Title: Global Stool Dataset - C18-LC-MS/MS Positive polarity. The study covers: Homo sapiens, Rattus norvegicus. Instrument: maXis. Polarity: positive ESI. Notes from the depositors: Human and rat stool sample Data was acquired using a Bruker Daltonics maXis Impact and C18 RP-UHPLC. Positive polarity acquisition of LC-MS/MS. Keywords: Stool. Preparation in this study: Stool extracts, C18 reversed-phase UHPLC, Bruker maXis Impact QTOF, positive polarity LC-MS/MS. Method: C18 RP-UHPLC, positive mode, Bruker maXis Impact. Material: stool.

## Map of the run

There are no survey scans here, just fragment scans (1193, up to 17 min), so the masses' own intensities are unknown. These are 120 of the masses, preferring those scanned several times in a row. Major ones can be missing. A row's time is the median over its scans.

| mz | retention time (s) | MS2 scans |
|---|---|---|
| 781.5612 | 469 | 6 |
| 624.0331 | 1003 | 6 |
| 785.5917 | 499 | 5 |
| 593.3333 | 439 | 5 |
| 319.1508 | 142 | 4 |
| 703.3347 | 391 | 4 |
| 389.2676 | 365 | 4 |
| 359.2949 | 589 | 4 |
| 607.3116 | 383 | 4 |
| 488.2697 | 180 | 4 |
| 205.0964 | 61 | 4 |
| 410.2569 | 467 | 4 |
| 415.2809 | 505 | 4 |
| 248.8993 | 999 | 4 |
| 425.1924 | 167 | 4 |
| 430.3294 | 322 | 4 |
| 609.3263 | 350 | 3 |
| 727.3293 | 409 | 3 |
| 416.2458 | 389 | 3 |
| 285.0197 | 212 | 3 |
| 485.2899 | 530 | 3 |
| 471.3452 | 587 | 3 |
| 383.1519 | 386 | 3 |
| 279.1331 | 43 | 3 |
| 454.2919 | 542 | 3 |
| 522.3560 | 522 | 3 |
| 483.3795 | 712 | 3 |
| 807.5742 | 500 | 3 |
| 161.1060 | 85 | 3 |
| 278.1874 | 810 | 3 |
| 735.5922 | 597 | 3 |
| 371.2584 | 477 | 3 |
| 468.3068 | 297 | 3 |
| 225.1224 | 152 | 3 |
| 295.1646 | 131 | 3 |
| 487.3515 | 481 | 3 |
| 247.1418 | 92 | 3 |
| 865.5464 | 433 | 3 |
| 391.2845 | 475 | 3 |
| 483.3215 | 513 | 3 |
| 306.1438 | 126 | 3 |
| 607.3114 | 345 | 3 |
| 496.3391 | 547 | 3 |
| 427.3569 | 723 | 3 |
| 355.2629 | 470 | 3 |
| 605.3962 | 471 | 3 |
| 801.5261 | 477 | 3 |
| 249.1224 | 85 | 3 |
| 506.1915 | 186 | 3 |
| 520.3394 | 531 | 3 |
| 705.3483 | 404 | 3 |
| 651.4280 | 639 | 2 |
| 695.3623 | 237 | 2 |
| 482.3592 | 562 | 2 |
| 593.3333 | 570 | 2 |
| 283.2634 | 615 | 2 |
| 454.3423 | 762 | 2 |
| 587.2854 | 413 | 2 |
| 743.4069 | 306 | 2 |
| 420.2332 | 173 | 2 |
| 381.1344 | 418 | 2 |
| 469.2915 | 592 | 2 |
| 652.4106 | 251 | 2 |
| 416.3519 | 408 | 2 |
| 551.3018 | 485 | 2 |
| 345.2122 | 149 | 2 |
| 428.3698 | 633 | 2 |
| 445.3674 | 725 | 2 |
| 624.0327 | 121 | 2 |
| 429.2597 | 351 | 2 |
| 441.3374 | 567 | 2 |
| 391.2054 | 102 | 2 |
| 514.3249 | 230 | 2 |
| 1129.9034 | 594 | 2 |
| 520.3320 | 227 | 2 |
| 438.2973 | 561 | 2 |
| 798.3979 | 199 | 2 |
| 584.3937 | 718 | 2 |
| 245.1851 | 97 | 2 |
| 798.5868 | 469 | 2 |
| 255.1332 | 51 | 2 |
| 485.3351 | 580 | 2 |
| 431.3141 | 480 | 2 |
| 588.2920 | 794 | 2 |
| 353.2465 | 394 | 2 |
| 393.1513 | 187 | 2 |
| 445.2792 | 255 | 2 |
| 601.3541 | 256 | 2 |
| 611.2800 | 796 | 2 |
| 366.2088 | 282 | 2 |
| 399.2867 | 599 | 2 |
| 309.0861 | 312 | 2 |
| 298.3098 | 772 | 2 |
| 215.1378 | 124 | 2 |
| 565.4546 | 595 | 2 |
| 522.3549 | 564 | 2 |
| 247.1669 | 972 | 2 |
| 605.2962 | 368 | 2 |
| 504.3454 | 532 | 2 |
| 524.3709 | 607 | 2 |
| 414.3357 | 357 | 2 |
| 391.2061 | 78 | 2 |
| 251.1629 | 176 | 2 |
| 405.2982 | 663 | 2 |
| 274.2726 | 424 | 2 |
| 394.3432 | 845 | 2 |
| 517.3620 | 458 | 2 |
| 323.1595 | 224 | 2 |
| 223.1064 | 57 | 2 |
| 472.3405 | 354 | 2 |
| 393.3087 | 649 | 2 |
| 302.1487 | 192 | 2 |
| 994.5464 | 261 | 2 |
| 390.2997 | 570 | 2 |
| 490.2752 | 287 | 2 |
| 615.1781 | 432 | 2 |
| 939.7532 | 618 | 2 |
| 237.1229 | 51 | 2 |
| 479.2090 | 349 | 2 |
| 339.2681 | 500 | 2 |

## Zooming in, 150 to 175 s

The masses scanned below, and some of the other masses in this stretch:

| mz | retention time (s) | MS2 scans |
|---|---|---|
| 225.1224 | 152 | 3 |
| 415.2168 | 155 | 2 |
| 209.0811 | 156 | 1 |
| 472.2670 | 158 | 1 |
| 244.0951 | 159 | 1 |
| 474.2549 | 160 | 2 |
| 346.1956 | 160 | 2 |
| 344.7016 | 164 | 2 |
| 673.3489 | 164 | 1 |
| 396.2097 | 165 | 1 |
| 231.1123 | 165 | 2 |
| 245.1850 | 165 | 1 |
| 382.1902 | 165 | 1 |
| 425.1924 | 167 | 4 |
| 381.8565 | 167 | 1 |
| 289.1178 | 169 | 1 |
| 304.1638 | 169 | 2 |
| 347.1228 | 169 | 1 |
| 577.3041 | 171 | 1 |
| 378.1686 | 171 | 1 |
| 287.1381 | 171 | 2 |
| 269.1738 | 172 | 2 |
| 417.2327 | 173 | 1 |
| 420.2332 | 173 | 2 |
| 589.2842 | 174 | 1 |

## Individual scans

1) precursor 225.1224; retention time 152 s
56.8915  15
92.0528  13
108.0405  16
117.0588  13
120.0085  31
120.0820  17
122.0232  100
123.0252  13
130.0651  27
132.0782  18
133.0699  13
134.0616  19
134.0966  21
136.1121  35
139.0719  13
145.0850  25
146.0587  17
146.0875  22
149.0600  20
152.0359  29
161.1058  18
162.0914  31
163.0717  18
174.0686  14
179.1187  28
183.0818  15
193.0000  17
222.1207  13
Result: The ion is C11H17N2O3+. This scan alone may not settle the call.

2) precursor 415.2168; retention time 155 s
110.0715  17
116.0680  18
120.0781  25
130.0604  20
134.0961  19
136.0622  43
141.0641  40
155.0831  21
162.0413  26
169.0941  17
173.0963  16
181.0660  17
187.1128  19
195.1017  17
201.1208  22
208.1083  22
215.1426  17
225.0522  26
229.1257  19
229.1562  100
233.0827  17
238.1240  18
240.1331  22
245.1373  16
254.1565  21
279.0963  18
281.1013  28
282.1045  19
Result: By mass alone: 134.0961 C9H12N+. No formula scored well. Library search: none.

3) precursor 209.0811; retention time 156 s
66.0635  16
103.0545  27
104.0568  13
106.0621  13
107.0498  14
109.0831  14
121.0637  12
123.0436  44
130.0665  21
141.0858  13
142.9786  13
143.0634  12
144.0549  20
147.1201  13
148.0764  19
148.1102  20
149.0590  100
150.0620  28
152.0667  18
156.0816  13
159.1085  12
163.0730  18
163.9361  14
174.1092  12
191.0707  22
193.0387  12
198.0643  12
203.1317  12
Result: The ion is C11H13O4+. Much of the strong signal is not assigned to this ion.

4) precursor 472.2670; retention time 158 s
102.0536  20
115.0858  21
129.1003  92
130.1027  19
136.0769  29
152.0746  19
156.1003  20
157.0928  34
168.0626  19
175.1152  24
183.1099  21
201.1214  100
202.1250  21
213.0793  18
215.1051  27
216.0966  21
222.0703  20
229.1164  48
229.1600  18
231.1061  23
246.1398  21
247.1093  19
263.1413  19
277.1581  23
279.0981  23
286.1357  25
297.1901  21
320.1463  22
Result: By mass alone: 115.0858 C5H11N2O+, 102.0536 C4H8NO2+. No formula scored well. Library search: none.

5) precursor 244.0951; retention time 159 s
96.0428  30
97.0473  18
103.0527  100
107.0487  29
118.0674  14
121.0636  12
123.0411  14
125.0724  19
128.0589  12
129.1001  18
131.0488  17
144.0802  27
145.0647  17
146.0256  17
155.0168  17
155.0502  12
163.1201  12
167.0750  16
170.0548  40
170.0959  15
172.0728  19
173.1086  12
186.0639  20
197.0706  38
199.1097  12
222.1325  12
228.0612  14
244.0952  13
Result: Best ion formula, uncertain: C14H14NO3+. This scan alone may not settle the call. Much of the strong signal is not assigned to this ion.

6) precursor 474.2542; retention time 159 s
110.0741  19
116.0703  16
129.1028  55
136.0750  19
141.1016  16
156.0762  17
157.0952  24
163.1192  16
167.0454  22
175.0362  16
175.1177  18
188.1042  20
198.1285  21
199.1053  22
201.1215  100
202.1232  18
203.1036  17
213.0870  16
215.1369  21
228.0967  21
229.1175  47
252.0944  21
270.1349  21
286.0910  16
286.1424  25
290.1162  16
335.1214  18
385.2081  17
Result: Likely formula C20H35N5O8 ([M+H]+, ion C20H36N5O8+). This scan alone may not settle the call.
Annotated peaks:
- m/z 116.0703 C5H10NO2+
- m/z 136.0750 C8H10NO+
- m/z 141.1016 C7H13N2O+
- m/z 156.0762 C6H10N3O2+
- m/z 175.0362 C8H5N3O2+•
- m/z 175.1177 C6H15N4O2+
- m/z 199.1053 C7H13N5O2+•
- m/z 201.1215 C9H17N2O3+
- m/z 203.1036 C11H13N3O+•
- m/z 213.0870 C9H13N2O4+
- m/z 215.1369 C10H19N2O3+
- m/z 228.0967 C9H14N3O4+
- m/z 229.1175 C10H17N2O4+
- m/z 286.0910 C12H16NO7+
- m/z 286.1424 C17H20NO3+

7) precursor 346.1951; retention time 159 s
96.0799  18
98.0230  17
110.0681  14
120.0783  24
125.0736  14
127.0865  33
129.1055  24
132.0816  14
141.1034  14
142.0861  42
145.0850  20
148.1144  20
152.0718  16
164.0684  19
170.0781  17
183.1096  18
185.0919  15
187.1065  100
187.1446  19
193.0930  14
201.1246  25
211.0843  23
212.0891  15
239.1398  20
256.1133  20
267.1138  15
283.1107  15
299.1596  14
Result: Best ion formula, uncertain: C15H28N3O6+. This scan alone may not settle the call.

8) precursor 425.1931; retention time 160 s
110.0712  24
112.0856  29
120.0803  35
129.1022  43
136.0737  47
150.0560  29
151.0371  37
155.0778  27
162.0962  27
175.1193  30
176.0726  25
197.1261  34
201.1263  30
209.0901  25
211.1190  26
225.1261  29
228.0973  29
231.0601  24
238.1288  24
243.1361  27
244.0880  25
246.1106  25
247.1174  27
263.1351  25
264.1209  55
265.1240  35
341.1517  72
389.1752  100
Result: By mass alone: 129.1022 C6H13N2O+, 120.0803 C8H10N+, 112.0856 C5H10N3+. No formula scored well. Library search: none.

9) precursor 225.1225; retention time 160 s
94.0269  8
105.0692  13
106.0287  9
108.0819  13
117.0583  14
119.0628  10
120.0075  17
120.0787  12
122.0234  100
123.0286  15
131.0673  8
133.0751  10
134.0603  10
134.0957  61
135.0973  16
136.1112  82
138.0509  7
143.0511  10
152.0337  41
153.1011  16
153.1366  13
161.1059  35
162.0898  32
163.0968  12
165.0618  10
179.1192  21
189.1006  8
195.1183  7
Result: Best ion formula, uncertain: C11H17N2O3+.
Annotated peaks:
- m/z 105.0692 C8H9+
- m/z 106.0287 C6H4NO+
- m/z 122.0234 C6H4NO2+
- m/z 133.0751 C8H9N2+
- m/z 134.0957 C9H12N+
- m/z 136.1112 C9H14N+
- m/z 152.0337 C7H6NO3+
- m/z 153.1011 C8H13N2O+
- m/z 161.1059 C10H13N2+
- m/z 162.0898 C10H12NO+
- m/z 189.1006 C11H13N2O+

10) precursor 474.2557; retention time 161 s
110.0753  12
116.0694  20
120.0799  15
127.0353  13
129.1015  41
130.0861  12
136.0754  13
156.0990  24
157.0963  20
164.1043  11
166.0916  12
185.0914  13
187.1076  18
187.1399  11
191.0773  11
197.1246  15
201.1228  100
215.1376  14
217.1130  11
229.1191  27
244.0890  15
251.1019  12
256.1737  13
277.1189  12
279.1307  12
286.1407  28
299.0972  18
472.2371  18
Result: Likely formula C20H35N5O8 ([M+H]+, ion C20H36N5O8+). This scan alone may not settle the call.
Annotated peaks:
- m/z 116.0694 C5H10NO2+
- m/z 120.0799 C8H10N+
- m/z 129.1015 C6H13N2O+
- m/z 130.0861 C6H12NO2+
- m/z 136.0754 C8H10NO+
- m/z 157.0963 C7H13N2O2+
- m/z 185.0914 C8H13N2O3+
- m/z 187.1076 C8H15N2O3+
- m/z 191.0773 C5H11N4O4+
- m/z 201.1228 C9H17N2O3+
- m/z 215.1376 C10H19N2O3+
- m/z 229.1191 C13H15N3O+•
- m/z 251.1019 C12H15N2O4+
- m/z 286.1407 C17H20NO3+
- m/z 299.0972 C11H15N4O6+

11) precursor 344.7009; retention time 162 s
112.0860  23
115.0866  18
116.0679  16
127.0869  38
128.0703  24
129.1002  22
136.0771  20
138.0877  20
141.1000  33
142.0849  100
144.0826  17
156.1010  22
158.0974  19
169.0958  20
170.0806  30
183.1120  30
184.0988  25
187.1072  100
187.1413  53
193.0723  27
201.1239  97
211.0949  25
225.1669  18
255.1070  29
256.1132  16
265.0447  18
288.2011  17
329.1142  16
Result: By mass alone: 128.0703 C6H10NO2+, 115.0866 C5H11N2O+, 112.0860 C5H10N3+. No formula scored well. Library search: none.

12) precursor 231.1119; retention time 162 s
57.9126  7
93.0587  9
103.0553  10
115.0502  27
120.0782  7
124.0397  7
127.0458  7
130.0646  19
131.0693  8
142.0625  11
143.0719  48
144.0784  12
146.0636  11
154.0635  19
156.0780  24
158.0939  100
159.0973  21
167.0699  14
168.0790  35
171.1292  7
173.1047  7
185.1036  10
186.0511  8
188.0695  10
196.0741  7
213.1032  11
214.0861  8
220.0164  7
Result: The ion is C13H15N2O2+. This scan alone may not settle the call. Much of the strong signal is not assigned to this ion.

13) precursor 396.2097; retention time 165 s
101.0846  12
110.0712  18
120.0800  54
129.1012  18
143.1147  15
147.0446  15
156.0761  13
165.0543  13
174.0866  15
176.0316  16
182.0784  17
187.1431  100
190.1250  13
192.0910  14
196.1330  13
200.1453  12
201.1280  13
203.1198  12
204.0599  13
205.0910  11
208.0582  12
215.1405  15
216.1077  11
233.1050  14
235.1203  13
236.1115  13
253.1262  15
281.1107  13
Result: By mass alone: 120.0800 C8H10N+. No formula scored well. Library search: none.

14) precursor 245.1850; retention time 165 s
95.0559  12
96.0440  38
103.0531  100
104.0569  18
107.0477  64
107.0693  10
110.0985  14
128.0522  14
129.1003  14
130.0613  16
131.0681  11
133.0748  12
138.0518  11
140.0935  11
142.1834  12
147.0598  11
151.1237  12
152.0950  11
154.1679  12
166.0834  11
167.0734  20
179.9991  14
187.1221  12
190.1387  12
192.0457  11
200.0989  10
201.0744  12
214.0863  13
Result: Best ion formula, uncertain: C12H25N2O3+. This scan alone may not settle the call.

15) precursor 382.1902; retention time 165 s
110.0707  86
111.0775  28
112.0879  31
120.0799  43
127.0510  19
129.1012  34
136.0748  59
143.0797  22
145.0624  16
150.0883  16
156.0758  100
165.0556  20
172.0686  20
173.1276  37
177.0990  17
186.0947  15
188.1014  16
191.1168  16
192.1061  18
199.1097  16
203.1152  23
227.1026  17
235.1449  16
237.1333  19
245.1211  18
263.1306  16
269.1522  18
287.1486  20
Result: By mass alone: 156.0758 C6H10N3O2+, 120.0799 C8H10N+. No formula scored well. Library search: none.

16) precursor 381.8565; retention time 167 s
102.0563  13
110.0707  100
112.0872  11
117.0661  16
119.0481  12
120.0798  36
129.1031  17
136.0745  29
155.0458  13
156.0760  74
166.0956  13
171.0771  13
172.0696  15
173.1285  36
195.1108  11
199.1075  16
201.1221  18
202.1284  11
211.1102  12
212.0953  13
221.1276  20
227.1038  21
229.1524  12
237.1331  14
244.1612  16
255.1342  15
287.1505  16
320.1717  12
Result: By mass alone: 120.0798 C8H10N+. No formula scored well. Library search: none.

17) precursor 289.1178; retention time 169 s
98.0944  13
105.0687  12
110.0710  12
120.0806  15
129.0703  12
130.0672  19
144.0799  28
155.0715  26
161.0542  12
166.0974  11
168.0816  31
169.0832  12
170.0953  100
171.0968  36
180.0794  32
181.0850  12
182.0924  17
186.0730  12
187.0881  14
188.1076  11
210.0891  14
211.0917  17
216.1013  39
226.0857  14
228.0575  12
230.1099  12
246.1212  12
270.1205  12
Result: Likely formula C15H16N2O4 ([M+H]+, ion C15H17N2O4+).
Annotated peaks:
- m/z 105.0687 C8H9+
- m/z 120.0806 C8H10N+
- m/z 144.0799 C10H10N+
- m/z 155.0715 C11H9N+•
- m/z 161.0542 C5H9N2O4+
- m/z 166.0974 C10H14O2+•
- m/z 170.0953 C12H12N+
- m/z 180.0794 C13H10N+
- m/z 182.0924 C10H14O3+•
- m/z 210.0891 C14H12NO+
- m/z 216.1013 C13H14NO2+
- m/z 226.0857 C14H12NO2+

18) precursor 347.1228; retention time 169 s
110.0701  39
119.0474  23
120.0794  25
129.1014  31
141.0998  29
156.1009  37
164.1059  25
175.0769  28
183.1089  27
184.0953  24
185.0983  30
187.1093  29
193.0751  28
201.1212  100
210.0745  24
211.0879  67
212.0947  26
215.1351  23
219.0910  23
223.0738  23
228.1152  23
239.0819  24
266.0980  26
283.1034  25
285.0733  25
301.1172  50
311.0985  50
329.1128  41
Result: Best ion formula, uncertain: C17H19N2O6+.

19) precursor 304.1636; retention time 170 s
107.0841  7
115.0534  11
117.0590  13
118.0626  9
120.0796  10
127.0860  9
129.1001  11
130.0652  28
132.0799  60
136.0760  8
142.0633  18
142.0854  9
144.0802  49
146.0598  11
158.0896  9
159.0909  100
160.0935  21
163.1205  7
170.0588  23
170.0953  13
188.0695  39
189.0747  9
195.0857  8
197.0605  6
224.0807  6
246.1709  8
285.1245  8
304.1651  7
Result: [M+H]+ of C16H21N3O3; a weak lead is tryptophylvaline, CC(C)C(NC(=O)C(N)Cc1c[nH]c2ccccc12)C(=O)O or something close to it. Class: Carboxylic acids and derivatives.
Annotated peaks:
- m/z 107.0841 C8H11+
- m/z 115.0534 C9H7+
- m/z 120.0796 C8H10N+
- m/z 127.0860 C6H11N2O+
- m/z 130.0652 C9H8N+
- m/z 132.0799 C9H10N+
- m/z 142.0854 C7H12NO2+
- m/z 144.0802 C10H10N+
- m/z 146.0598 C9H8NO+
- m/z 159.0909 C10H11N2+
- m/z 170.0588 C11H8NO+
- m/z 170.0953 C12H12N+
- m/z 188.0695 C11H10NO2+
- m/z 224.0807 C13H10N3O+
- m/z 304.1651 precursor

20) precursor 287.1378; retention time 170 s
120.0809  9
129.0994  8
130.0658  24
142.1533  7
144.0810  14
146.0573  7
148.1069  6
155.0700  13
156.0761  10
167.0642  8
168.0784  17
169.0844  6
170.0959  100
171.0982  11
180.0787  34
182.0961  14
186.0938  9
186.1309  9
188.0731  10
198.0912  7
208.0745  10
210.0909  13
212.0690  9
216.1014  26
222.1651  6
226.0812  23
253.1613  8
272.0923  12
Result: Best ion formula, uncertain: C16H19N2O3+.
Annotated peaks:
- m/z 120.0809 C8H10N+
- m/z 155.0700 C8H11O3+
- m/z 170.0959 C12H12N+
- m/z 182.0961 C13H12N+
- m/z 198.0912 C13H12NO+
- m/z 208.0745 C14H10NO+
- m/z 210.0909 C14H12NO+
- m/z 212.0690 C13H10NO2+
- m/z 216.1014 C13H14NO2+

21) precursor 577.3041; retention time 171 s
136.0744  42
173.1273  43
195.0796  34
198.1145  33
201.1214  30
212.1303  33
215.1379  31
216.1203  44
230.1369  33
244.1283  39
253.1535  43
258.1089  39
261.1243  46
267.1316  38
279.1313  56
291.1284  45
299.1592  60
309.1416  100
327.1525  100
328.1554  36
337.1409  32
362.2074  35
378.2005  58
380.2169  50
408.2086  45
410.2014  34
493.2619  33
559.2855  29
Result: No formula scored well. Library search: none.

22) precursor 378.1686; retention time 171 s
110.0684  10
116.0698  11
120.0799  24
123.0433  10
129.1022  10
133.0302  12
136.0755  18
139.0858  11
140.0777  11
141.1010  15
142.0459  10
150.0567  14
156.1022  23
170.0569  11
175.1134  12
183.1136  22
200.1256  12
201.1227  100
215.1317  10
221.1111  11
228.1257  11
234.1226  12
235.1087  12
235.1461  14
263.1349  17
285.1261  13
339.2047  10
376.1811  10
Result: Best ion formula, uncertain: C15H28N3O6S+.
Chance of each structure for C15H27N3O6S [M+H]+:
- Asp-Ile-Met, CCC(C)C(NC(=O)C(N)CC(=O)O)C(=O)NC(CCSC)C(=O)O, p=0.08
- Asp-Leu-Met, CSCCC(NC(=O)C(CC(C)C)NC(=O)C(N)CC(=O)O)C(=O)O, p=0.06
- Val-Glu-Met, CSCCC(NC(=O)C(CCC(=O)O)NC(=O)C(N)C(C)C)C(=O)O, p=0.05
- none of these, p=0.81
Annotated peaks:
- m/z 116.0698 C5H10NO2+
- m/z 120.0799 C8H10N+
- m/z 123.0433 C7H7O2+
- m/z 129.1022 C6H13N2O+
- m/z 133.0302 C5H9O2S+
- m/z 136.0755 C8H10NO+
- m/z 139.0858 C7H11N2O+
- m/z 141.1010 C7H13N2O+
- m/z 150.0567 C5H12NO2S+
- m/z 170.0569 C8H10O4+•
- m/z 175.1134 C9H19OS+
- m/z 201.1227 C9H17N2O3+
- m/z 221.1111 C8H17N2O5+
- m/z 228.1257 C14H16N2O+•
- m/z 234.1226 C12H16N3O2+
- m/z 235.1087 C9H19N2O3S+
- m/z 235.1461 C10H23N2O2S+
- m/z 285.1261 C13H21N2O3S+

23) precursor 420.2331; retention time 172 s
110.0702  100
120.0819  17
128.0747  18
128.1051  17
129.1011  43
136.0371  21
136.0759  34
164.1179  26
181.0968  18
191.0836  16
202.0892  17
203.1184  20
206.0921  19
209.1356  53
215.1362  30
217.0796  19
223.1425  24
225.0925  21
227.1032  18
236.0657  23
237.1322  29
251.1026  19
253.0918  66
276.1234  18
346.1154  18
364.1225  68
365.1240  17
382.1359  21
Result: By mass alone: 110.0702 C5H8N3+. No formula scored well. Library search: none.

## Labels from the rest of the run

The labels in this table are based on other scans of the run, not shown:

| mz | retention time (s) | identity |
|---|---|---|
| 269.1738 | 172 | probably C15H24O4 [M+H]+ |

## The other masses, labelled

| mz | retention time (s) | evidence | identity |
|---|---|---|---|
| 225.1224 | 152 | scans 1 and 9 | probably C11H17N2O3+ |
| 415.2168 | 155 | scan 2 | not assigned |
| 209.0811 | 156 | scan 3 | probably C11H13O4+ (the spectrum may be mixed) |
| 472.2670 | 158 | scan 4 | not assigned |
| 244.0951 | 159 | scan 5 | tentatively C14H14NO3+ (the spectrum may be mixed) |
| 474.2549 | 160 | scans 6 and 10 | probably C20H35N5O8 [M+H]+ |
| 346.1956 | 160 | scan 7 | tentatively C15H28N3O6+ |
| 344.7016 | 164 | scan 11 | not assigned |
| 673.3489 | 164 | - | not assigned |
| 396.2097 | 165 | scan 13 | not assigned |
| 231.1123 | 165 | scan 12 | probably C13H15N2O2+ (the spectrum may be mixed) |
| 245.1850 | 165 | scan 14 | tentatively C12H25N2O3+ |
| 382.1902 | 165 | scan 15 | not assigned |
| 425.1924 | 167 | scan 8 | not assigned |
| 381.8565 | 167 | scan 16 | not assigned |
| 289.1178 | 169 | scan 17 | probably C15H16N2O4 [M+H]+ |
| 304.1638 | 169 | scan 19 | tentatively tryptophylvaline or an isomer, C16H21N3O3 [M+H]+ |
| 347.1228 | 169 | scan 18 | tentatively C17H19N2O6+ |
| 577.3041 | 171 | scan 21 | not assigned |
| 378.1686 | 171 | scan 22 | tentatively C15H28N3O6S+ |
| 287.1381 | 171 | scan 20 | tentatively C16H19N2O3+ |
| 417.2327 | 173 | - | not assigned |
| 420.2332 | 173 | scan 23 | not assigned |
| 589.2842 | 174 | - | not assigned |